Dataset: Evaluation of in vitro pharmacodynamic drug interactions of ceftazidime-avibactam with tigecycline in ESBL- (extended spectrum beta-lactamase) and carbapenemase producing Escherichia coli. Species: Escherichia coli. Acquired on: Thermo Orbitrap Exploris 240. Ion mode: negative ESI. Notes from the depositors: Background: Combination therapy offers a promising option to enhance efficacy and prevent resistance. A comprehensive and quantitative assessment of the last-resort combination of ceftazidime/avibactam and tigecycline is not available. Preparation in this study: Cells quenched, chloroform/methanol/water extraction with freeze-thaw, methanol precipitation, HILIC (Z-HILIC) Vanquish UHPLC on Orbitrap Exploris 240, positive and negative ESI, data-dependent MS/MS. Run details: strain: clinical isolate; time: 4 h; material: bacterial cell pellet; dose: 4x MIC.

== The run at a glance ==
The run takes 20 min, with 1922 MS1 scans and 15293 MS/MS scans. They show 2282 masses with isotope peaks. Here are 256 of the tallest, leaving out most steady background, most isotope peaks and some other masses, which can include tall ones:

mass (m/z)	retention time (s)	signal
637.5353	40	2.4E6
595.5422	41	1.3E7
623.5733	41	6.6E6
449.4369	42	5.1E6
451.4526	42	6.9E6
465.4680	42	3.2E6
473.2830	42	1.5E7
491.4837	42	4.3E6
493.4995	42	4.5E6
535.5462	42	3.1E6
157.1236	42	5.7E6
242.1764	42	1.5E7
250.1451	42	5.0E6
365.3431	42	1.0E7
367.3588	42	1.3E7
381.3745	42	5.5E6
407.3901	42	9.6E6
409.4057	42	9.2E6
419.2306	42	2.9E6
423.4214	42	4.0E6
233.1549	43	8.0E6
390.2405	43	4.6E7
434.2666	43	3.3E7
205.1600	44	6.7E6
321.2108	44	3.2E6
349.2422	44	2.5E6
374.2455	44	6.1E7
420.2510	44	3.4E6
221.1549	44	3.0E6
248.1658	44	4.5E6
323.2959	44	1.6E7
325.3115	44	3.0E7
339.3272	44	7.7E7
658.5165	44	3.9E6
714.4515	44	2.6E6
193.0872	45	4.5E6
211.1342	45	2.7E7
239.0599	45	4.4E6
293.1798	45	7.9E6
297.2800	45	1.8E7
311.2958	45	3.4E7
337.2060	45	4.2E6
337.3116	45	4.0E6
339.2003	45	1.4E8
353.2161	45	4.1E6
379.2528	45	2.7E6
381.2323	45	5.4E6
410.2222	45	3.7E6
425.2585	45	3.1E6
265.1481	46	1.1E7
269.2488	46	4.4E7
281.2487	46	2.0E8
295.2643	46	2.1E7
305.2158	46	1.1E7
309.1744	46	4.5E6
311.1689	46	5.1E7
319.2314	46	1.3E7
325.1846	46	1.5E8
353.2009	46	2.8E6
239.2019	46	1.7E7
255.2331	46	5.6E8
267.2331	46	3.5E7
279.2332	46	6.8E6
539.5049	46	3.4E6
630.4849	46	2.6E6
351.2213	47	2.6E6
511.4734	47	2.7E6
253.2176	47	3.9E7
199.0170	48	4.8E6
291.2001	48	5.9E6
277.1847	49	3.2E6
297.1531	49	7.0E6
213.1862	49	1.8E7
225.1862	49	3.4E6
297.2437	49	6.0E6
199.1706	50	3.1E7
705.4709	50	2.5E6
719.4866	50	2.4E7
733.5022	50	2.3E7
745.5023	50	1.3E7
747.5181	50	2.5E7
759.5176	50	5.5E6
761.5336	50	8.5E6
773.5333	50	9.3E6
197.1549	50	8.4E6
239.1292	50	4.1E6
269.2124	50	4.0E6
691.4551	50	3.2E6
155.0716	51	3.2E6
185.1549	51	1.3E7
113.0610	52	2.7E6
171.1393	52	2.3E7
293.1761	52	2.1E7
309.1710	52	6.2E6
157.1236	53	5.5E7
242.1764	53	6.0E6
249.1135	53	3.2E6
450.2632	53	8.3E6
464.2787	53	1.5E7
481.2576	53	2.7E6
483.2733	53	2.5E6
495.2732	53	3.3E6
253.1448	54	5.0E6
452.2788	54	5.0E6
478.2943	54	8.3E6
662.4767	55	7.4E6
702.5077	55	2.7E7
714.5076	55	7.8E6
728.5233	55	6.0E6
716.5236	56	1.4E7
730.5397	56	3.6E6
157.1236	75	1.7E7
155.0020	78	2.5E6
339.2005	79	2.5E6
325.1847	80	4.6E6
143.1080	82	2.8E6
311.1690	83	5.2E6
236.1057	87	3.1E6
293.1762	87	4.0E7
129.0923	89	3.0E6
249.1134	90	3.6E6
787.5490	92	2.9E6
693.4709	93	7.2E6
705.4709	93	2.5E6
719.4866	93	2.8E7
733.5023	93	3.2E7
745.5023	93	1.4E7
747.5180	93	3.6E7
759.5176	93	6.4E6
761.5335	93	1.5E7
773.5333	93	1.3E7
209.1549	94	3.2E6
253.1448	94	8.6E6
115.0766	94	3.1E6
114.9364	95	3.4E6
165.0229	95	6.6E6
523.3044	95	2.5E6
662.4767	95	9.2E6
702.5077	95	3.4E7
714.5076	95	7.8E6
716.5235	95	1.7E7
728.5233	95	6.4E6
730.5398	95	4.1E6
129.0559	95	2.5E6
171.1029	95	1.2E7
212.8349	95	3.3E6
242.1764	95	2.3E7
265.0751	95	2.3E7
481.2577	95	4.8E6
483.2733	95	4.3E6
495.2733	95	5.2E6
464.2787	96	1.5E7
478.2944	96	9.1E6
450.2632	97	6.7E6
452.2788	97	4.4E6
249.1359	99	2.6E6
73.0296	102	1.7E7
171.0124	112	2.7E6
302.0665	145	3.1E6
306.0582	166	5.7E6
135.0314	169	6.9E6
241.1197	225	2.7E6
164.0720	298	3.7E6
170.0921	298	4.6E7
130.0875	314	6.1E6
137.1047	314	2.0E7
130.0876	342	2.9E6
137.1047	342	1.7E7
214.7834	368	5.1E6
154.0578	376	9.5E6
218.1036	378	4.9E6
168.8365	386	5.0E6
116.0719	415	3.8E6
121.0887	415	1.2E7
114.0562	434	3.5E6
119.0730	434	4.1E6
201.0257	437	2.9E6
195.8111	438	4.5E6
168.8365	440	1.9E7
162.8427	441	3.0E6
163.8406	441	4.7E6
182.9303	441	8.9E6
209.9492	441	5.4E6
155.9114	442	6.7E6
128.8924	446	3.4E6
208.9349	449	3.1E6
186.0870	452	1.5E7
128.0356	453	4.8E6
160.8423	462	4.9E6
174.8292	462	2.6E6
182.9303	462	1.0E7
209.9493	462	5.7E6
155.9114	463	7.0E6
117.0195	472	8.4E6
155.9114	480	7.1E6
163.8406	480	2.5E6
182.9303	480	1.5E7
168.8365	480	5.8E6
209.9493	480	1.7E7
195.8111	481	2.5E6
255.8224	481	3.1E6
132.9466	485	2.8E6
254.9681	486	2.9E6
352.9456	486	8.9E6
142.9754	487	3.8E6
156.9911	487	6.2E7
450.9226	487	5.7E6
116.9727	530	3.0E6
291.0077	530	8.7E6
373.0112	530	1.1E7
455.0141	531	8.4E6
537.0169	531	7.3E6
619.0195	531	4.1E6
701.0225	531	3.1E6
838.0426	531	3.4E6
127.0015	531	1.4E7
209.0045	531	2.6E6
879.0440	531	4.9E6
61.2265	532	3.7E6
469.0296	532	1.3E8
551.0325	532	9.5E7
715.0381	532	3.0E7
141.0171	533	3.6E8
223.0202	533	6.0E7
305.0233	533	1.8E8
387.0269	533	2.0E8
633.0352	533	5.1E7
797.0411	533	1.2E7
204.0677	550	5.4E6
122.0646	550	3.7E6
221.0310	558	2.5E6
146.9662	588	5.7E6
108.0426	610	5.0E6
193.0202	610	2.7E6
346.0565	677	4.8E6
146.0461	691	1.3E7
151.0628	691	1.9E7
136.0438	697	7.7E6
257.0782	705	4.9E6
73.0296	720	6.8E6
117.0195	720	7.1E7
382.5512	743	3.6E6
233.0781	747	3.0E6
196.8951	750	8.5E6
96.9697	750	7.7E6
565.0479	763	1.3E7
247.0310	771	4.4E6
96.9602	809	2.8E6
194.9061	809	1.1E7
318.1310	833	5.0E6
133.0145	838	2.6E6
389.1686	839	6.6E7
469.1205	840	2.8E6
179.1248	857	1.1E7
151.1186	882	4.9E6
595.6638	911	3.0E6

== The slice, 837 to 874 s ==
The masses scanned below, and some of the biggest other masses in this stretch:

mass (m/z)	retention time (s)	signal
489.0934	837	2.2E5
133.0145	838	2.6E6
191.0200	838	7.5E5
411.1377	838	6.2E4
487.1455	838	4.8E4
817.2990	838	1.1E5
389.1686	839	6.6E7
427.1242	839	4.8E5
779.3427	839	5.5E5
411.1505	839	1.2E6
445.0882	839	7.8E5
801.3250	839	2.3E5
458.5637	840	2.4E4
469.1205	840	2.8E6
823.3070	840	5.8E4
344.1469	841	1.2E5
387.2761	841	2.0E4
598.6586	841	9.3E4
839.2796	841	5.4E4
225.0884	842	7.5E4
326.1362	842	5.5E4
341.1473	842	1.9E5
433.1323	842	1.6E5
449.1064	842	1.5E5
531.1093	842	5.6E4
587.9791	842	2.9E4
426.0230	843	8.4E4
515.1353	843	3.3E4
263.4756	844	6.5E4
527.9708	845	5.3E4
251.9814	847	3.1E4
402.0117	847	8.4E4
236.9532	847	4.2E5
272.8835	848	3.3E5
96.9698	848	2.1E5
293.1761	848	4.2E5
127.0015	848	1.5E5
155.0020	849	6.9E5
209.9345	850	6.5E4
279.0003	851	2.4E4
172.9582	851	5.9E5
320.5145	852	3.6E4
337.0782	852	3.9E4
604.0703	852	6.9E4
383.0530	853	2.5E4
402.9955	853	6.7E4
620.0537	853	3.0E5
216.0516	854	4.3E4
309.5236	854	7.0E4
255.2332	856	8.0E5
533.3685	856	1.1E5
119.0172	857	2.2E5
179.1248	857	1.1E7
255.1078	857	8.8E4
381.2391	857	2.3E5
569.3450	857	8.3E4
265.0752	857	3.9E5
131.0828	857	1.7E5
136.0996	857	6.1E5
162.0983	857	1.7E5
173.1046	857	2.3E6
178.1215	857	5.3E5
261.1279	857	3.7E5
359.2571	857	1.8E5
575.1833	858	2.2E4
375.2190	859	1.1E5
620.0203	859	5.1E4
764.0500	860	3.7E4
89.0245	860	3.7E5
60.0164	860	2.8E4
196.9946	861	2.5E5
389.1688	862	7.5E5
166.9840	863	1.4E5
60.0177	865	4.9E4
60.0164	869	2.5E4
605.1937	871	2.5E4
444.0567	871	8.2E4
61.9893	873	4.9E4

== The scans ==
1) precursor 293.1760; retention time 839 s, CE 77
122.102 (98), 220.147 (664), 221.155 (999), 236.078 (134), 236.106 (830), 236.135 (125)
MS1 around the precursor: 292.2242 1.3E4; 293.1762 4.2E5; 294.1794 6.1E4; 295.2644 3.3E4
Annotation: Ranked ion formulas (unconfirmed): C17H25O4-, score 0.86.

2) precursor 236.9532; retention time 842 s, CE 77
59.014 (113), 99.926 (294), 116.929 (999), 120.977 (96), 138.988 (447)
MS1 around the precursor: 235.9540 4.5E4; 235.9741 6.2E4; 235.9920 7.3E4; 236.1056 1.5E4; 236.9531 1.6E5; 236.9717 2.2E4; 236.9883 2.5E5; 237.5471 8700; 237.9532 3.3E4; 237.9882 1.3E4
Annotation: Reads as inorganic or metal-containing ion. The spectrum may be mixed.

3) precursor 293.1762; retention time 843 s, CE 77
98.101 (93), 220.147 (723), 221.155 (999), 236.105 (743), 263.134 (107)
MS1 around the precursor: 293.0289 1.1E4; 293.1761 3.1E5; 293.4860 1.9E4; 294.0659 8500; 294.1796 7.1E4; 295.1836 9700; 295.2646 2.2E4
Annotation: Ranked ion formulas (unconfirmed): C17H25O4-, score 0.87.

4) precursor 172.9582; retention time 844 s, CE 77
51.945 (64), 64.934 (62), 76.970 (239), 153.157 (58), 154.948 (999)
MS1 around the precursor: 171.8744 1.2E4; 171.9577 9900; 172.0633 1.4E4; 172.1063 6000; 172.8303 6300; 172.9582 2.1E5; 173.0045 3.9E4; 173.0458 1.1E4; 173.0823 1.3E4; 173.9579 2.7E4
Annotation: Ion formula probably C2H5O5S2-. A better scan would help confirm this.
Fragment ions: m/z 154.948 C2H3O4S2-; m/z 76.970 CHO2S-

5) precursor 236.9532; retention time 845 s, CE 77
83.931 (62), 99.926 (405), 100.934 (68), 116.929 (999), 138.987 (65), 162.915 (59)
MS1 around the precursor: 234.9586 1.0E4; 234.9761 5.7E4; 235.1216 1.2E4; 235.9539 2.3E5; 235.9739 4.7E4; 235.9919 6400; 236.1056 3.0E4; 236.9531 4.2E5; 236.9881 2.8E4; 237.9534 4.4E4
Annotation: Reads as metal adduct ion.

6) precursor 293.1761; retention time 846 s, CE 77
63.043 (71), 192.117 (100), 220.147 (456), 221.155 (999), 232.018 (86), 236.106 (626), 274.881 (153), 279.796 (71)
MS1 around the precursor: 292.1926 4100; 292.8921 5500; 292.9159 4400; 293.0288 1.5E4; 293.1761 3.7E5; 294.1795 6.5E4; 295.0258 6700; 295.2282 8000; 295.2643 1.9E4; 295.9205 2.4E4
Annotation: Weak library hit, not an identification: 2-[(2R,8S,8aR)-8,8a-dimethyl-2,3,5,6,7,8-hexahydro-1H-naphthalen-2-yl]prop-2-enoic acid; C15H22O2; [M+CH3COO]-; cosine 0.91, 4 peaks. Ranked ion formulas (unconfirmed): C17H25O4-, score 0.85.

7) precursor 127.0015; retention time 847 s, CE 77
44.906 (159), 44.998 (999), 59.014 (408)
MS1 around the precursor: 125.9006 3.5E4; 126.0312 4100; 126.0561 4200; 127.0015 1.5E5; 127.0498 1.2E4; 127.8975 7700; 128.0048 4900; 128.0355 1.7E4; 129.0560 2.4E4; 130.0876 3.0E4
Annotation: Probably not a sample metabolite as such: salt cluster ion, C3H4O4Na-. A better scan would help confirm this.

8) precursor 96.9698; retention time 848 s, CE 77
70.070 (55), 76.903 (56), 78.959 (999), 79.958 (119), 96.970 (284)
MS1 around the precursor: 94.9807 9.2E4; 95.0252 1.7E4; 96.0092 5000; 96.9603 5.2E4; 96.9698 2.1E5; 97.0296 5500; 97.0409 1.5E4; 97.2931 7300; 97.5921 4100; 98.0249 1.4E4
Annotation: Ion formula probably CH2ClO3-. A better scan would help confirm this.
Chance of each structure for CH3ClO3 [M-H]-: chloromethanetriol, OC(O)(O)Cl (0.22); something else (0.78)
Fragment ions: m/z 96.970 CH2ClO3- (precursor); m/z 78.959 CClO2-

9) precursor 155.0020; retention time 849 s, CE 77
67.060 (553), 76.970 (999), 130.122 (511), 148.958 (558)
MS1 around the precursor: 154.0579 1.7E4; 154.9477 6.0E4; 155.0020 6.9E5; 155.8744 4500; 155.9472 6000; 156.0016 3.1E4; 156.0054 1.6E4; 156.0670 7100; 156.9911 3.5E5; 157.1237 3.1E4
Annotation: Ion formula probably C3H7O5S-.

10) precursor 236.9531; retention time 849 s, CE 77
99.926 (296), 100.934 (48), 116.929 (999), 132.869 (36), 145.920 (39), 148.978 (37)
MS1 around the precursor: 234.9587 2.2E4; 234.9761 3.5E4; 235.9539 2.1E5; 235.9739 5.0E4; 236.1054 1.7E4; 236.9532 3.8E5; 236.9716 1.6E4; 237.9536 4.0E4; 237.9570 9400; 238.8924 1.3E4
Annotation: Reads as inorganic or metal-containing ion. A better scan would help confirm this.

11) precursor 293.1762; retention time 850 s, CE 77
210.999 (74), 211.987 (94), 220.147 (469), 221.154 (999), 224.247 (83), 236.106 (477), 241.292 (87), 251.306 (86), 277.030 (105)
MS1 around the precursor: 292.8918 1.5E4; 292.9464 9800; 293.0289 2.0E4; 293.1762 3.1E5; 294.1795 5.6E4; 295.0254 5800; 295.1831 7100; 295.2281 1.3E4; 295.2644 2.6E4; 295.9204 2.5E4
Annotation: Ranked ion formulas (unconfirmed): C17H25O4-, score 0.85.

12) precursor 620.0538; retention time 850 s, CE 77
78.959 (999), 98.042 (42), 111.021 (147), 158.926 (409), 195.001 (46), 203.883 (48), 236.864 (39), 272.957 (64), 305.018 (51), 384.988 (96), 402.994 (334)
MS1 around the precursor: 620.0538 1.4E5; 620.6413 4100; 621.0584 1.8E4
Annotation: Tentatively CC(=O)NC1C(OP(=O)(O)OP(=O)(O)OCC2OC(n3ccc(=O)[nH]c3=O)C(O)C2O)OC(C(=O)O)C(O)C1O (C17H25N3O18P2, [M-H]-).
Chance of each structure for C17H25N3O18P2 [M-H]-: CC(=O)NC1C(OP(=O)(O)OP(=O)(O)OCC2OC(n3ccc(=O)[nH]c3=O)C(O)C2O)OC(C(=O)O)C(O)C1O (0.69); CC(=O)NC1C(O)OC(C(=O)OP(=O)(O)OP(=O)(O)OCC2OC(n3ccc(=O)[nH]c3=O)C(O)C2O)C(O)C1O (0.05); CC(=O)NC1C(O)OC(C(=O)OC2C(COP(=O)(O)OP(=O)(O)O)OC(n3ccc(=O)[nH]c3=O)C2O)C(O)C1O (0.04); something else (0.22)
Fragment ions: m/z 402.994 C9H13N2O12P2-; m/z 384.988 C14H11O9P2-; m/z 305.018 C9H10N2O8P-; m/z 272.957 C5H7O9P2-; m/z 111.021 C4H3N2O2-; m/z 78.959 O3P-

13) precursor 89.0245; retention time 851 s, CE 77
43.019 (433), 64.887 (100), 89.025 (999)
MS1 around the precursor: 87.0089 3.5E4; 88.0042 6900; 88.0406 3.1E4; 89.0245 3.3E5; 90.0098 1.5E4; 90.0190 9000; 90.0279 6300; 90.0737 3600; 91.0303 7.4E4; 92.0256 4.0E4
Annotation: The ion is C3H5O3-. A better scan would help confirm this.
Fragment ions: m/z 89.025 C3H5O3- (precursor); m/z 43.019 C2H3O-

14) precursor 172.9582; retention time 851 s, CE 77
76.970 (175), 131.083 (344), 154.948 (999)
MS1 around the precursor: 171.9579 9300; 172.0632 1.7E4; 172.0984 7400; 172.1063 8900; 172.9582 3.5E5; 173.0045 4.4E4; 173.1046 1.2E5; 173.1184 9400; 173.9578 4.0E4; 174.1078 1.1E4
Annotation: The ion is C2H5O5S2-. A better scan would help confirm this.
Fragment ions: m/z 154.948 C2H3O4S2-; m/z 76.970 CHO2S-

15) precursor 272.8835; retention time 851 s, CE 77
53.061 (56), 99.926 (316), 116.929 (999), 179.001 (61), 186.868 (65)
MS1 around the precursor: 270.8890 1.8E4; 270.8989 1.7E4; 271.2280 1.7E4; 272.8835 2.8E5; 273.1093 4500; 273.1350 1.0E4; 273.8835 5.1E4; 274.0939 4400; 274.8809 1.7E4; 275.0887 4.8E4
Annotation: Reads as inorganic or metal-containing ion.

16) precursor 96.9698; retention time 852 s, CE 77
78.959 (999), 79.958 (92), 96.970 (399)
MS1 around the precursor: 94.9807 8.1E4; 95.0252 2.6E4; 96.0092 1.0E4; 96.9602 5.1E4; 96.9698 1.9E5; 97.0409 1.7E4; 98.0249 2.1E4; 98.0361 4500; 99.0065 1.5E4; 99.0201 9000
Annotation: Ion formula probably CH2ClO3-. A better scan would help confirm this.
Chance of each structure for CH3ClO3 [M-H]-: chloromethanetriol, OC(O)(O)Cl (0.30); something else (0.70)
Fragment ions: m/z 96.970 CH2ClO3- (precursor); m/z 78.959 CClO2-

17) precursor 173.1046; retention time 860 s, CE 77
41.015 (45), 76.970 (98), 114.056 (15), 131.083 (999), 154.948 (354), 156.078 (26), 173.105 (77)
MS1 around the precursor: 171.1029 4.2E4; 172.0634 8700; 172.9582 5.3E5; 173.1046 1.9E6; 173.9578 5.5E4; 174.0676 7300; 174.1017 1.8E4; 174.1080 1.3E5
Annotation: [M-H]- of C6H14N4O2, probably Arginine, NC(N)=NCCCC(N)C(=O)O. Likely class: Carboxylic acids and derivatives.
Chance of each structure for C6H14N4O2 [M-H]-: Arginine, NC(N)=NCCCC(N)C(=O)O (0.79); something else (0.21)
Fragment ions: m/z 173.105 C6H13N4O2- (precursor); m/z 131.083 C5H11N2O2-

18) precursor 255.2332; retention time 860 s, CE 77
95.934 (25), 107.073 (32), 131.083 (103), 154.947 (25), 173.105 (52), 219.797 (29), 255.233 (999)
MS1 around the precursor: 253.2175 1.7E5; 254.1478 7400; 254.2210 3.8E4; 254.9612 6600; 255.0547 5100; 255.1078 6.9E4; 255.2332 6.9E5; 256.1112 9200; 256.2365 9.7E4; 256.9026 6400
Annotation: Ion formula probably C16H31O2-.

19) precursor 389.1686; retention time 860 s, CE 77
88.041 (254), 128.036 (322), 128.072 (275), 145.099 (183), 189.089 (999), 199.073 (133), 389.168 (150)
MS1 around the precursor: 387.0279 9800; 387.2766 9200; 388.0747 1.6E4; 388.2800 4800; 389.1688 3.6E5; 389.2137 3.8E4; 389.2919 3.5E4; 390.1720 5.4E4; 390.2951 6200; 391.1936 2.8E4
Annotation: Likely alanyl-gamma-glutamyl-meso-diaminopimelic acid, CC(N)C(=O)NC(CCC(=O)NC(CCCC(N)C(=O)O)C(=O)O)C(=O)O or a close isomer (C15H26N4O8, [M-H]-).
Fragment ions: m/z 389.168 C15H25N4O8- (precursor); m/z 199.073 C8H11N2O4-; m/z 189.089 C7H13N2O4-; m/z 145.099 C6H13N2O2-; m/z 128.072 C6H10NO2-; m/z 128.036 C5H6NO3-; m/z 88.041 C3H6NO2-

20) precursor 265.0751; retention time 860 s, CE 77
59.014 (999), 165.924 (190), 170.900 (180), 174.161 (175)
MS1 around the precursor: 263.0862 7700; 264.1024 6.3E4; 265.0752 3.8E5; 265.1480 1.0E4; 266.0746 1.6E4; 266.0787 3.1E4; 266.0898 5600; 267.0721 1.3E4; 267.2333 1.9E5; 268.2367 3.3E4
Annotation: The ion is C10H17O6S-. A better scan would help confirm this.
Fragment ions: m/z 59.014 C2H3O2-

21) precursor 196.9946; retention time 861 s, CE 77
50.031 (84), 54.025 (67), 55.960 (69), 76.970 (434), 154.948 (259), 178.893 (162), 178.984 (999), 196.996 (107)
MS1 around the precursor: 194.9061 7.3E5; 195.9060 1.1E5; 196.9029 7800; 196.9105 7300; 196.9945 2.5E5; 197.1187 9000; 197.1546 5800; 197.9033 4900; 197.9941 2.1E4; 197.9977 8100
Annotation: Reads as inorganic or metal-containing ion.

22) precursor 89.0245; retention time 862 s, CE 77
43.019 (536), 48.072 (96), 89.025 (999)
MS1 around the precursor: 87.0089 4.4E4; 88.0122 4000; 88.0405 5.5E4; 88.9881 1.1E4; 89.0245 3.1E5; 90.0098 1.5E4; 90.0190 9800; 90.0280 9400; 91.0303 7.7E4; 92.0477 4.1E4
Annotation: The ion is C3H5O3-. A better scan would help confirm this.
Fragment ions: m/z 89.025 C3H5O3- (precursor); m/z 43.019 C2H3O-

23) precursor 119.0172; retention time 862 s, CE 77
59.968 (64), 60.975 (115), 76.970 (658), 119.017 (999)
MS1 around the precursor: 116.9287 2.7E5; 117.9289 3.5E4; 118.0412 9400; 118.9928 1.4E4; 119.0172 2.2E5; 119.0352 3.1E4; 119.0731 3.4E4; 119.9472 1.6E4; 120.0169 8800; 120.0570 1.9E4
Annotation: Ion formula probably C4H7O2S-. Likely class: Sulfonyls.
Fragment ions: m/z 119.017 C4H7O2S- (precursor); m/z 76.970 CHO2S-; m/z 60.975 CHOS-

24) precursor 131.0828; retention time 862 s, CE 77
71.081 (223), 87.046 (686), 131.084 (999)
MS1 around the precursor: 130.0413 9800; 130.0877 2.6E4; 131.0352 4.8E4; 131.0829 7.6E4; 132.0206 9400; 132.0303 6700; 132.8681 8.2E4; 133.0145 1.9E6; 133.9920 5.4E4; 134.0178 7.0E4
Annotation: Elutes with scan 17, whose fragments include this mass, so it may be a piece broken off in the ion source. Going by this scan only: Likely formula C5H12N2O2 ([M-H]-, ion C5H11N2O2-). A better scan would help confirm this.
Fragment ions: m/z 131.084 C5H11N2O2- (precursor); m/z 87.046 C4H7O2-

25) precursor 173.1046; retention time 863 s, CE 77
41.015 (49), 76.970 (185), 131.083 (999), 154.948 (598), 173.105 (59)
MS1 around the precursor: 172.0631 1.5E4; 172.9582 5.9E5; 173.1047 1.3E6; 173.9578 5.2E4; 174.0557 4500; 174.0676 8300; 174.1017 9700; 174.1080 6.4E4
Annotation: [M-H]- of C6H14N4O2, probably Arginine, NC(N)=NCCCC(N)C(=O)O. Likely class: Carboxylic acids and derivatives.
Chance of each structure for C6H14N4O2 [M-H]-: Arginine, NC(N)=NCCCC(N)C(=O)O (0.79); something else (0.21)
Fragment ions: m/z 173.105 C6H13N4O2- (precursor); m/z 131.083 C5H11N2O2-

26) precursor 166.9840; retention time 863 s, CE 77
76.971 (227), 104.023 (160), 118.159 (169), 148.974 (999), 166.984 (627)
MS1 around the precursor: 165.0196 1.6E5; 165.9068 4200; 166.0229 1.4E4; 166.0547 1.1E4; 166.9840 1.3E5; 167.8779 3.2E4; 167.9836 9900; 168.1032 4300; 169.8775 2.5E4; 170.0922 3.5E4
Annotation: The ion is C4H7O3S2-. A better scan would help confirm this.
Chance of each structure for C4H8O3S2 [M-H]-: 2,3-bis(sulfanyl)oxolane-2,4-diol, OC1COC(O)(S)C1S (0.06); CSS(=O)(=O)C=CCO (in silico) (0.06); something else (0.88)
Fragment ions: m/z 166.984 C4H7O3S2- (precursor); m/z 148.974 C4H5O2S2-; m/z 76.971 CHO2S-

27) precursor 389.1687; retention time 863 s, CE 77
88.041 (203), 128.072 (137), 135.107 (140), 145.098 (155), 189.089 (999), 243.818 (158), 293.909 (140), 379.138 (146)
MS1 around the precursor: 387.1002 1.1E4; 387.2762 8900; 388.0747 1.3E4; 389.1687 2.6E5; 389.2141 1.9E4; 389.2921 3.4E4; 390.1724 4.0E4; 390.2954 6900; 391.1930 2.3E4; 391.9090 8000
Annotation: Likely alanyl-gamma-glutamyl-meso-diaminopimelic acid, CC(N)C(=O)NC(CCC(=O)NC(CCCC(N)C(=O)O)C(=O)O)C(=O)O or a close isomer (C15H26N4O8, [M-H]-). A better scan would help confirm this.
Fragment ions: m/z 189.089 C7H13N2O4-; m/z 145.098 C6H13N2O2-; m/z 128.072 C6H10NO2-; m/z 88.041 C3H6NO2-

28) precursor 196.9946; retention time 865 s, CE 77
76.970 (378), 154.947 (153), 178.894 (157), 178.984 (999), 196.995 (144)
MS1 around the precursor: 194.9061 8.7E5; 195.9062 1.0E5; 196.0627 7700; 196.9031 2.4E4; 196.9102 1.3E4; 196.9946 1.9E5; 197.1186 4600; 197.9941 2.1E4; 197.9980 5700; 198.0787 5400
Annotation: Reads as inorganic or metal-containing ion.

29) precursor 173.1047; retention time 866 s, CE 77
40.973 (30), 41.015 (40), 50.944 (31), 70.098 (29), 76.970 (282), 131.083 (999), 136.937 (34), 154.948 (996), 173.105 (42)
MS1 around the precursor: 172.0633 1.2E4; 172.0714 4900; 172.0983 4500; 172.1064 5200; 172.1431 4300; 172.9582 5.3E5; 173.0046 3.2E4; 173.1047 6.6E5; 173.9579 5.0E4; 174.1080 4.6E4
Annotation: [M-H]- of C6H14N4O2, probably Arginine, NC(N)=NCCCC(N)C(=O)O. Much of the strong signal is not assigned to this ion.

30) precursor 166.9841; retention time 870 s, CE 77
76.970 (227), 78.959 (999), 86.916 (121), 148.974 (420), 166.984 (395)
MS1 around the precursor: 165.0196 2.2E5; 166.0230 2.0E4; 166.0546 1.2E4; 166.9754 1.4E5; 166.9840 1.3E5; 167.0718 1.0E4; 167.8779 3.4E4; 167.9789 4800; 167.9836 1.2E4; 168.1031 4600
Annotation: The ion is C4H7O3S2-. A better scan would help confirm this. Much of the strong signal is not assigned to this ion. The spectrum may be mixed.

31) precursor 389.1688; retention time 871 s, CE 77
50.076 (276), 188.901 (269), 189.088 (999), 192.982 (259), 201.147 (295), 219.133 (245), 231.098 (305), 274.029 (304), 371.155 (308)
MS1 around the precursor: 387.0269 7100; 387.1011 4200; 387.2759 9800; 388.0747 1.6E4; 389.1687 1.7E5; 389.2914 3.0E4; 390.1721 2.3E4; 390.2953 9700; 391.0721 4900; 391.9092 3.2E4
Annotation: Ion formula probably C15H25N4O8-. A better scan would help confirm this.

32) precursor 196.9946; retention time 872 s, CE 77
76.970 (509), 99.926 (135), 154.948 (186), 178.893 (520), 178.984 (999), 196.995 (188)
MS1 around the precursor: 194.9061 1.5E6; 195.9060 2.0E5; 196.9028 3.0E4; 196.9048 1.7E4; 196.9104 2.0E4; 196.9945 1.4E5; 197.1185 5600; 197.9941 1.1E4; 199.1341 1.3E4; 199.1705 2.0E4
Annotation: Reads as inorganic or metal-containing ion.

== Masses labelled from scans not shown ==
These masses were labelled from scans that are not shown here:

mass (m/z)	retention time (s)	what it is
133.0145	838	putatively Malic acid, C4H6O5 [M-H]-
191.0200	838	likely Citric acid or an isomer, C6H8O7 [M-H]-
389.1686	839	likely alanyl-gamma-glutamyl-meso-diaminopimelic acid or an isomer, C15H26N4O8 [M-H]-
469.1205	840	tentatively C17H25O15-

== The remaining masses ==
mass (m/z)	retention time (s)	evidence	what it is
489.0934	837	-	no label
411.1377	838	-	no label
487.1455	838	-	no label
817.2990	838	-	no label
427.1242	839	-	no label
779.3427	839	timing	probably [2M-H]- of the molecule that gives 389.1686 (C15H26N4O8)
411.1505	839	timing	probably [M+Na-2H]- of the molecule that gives 389.1686 (C15H26N4O8)
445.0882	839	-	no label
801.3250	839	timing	probably [2M+Na-2H]- of the molecule that gives 389.1686 (C15H26N4O8)
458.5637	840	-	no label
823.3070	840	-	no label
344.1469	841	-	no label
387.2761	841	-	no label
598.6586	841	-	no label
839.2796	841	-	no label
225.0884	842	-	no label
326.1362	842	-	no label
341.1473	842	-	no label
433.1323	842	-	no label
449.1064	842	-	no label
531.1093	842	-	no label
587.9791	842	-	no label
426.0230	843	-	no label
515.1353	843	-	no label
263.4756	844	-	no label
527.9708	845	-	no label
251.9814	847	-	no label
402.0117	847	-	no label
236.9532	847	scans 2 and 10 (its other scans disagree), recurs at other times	probably an inorganic or metal-containing ion (perhaps background, or a peak's tail)
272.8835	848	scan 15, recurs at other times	probably an inorganic or metal-containing ion (perhaps background, or a peak's tail)
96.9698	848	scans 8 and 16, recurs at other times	tentatively CH2ClO3- (perhaps background, or a peak's tail)
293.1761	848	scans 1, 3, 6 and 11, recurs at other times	no label (perhaps background, or a peak's tail)
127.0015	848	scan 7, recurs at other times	probably a salt cluster ion (perhaps background, or a peak's tail)
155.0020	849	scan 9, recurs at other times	tentatively C3H7O5S- (perhaps background, or a peak's tail)
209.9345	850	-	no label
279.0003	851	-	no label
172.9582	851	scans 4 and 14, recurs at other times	tentatively C2H5O5S2- (perhaps background, or a peak's tail)
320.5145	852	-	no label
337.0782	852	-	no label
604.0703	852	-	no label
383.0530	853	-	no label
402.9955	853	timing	probably an in-source fragment of the molecule that gives 620.0537 (C17H25N3O18P2)
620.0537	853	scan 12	tentatively CC(=O)NC1C(OP(=O)(O)OP(=O)(O)OCC2OC(n3ccc(=O)[nH]c3=O)C(O)C2O)OC(C(=O)O)C(O)C1O, C17H25N3O18P2 [M-H]-
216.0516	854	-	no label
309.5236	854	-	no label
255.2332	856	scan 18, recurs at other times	tentatively C16H31O2- (perhaps background, or a peak's tail)
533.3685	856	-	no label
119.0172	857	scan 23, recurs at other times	tentatively C4H7O2S- (perhaps background, or a peak's tail)
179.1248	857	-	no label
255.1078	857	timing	probably [M-H+CH3COONa]- of the molecule that gives 173.1046 (likely Arginine)
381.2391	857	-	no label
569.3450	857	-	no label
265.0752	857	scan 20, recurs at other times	probably C10H17O6S- (perhaps background, or a peak's tail)
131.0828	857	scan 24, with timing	C5H11N2O2-, probably an in-source fragment of the molecule that gives 173.1046 (likely Arginine)
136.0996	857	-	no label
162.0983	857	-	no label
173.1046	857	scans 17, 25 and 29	likely Arginine, C6H14N4O2 [M-H]-
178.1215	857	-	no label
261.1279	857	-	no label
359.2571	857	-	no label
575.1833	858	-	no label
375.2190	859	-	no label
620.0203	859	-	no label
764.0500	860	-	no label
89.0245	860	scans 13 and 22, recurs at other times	probably C3H5O3- (perhaps background, or a peak's tail)
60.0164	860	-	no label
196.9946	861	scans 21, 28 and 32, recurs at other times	probably an inorganic or metal-containing ion (perhaps background, or a peak's tail)
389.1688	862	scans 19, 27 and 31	likely alanyl-gamma-glutamyl-meso-diaminopimelic acid or an isomer, C15H26N4O8 [M-H]-
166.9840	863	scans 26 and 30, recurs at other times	probably C4H7O3S2- (perhaps background, or a peak's tail)
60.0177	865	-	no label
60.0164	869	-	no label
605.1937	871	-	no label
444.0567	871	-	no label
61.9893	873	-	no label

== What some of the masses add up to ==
- At 839 s, 4 masses probably come from one molecule, likely alanyl-gamma-glutamyl-meso-diaminopimelic acid or an isomer (C15H26N4O8): 389.1686 [M-H]-, 411.1505 [M+Na-2H]-, 779.3427 [2M-H]- and 801.3250 [2M+Na-2H]-.
- At 853 s, 2 masses probably come from one molecule, tentatively CC(=O)NC1C(OP(=O)(O)OP(=O)(O)OCC2OC(n3ccc(=O)[nH]c3=O)C(O)C2O)OC(C(=O)O)C(O)C1O (C17H25N3O18P2): 620.0537 [M-H]- and 402.9955 fragment.
- At 857 s, 3 masses probably come from one molecule, likely Arginine (C6H14N4O2): 173.1046 [M-H]-, 255.1078 [M-H+CH3COONa]- and 131.0828 fragment.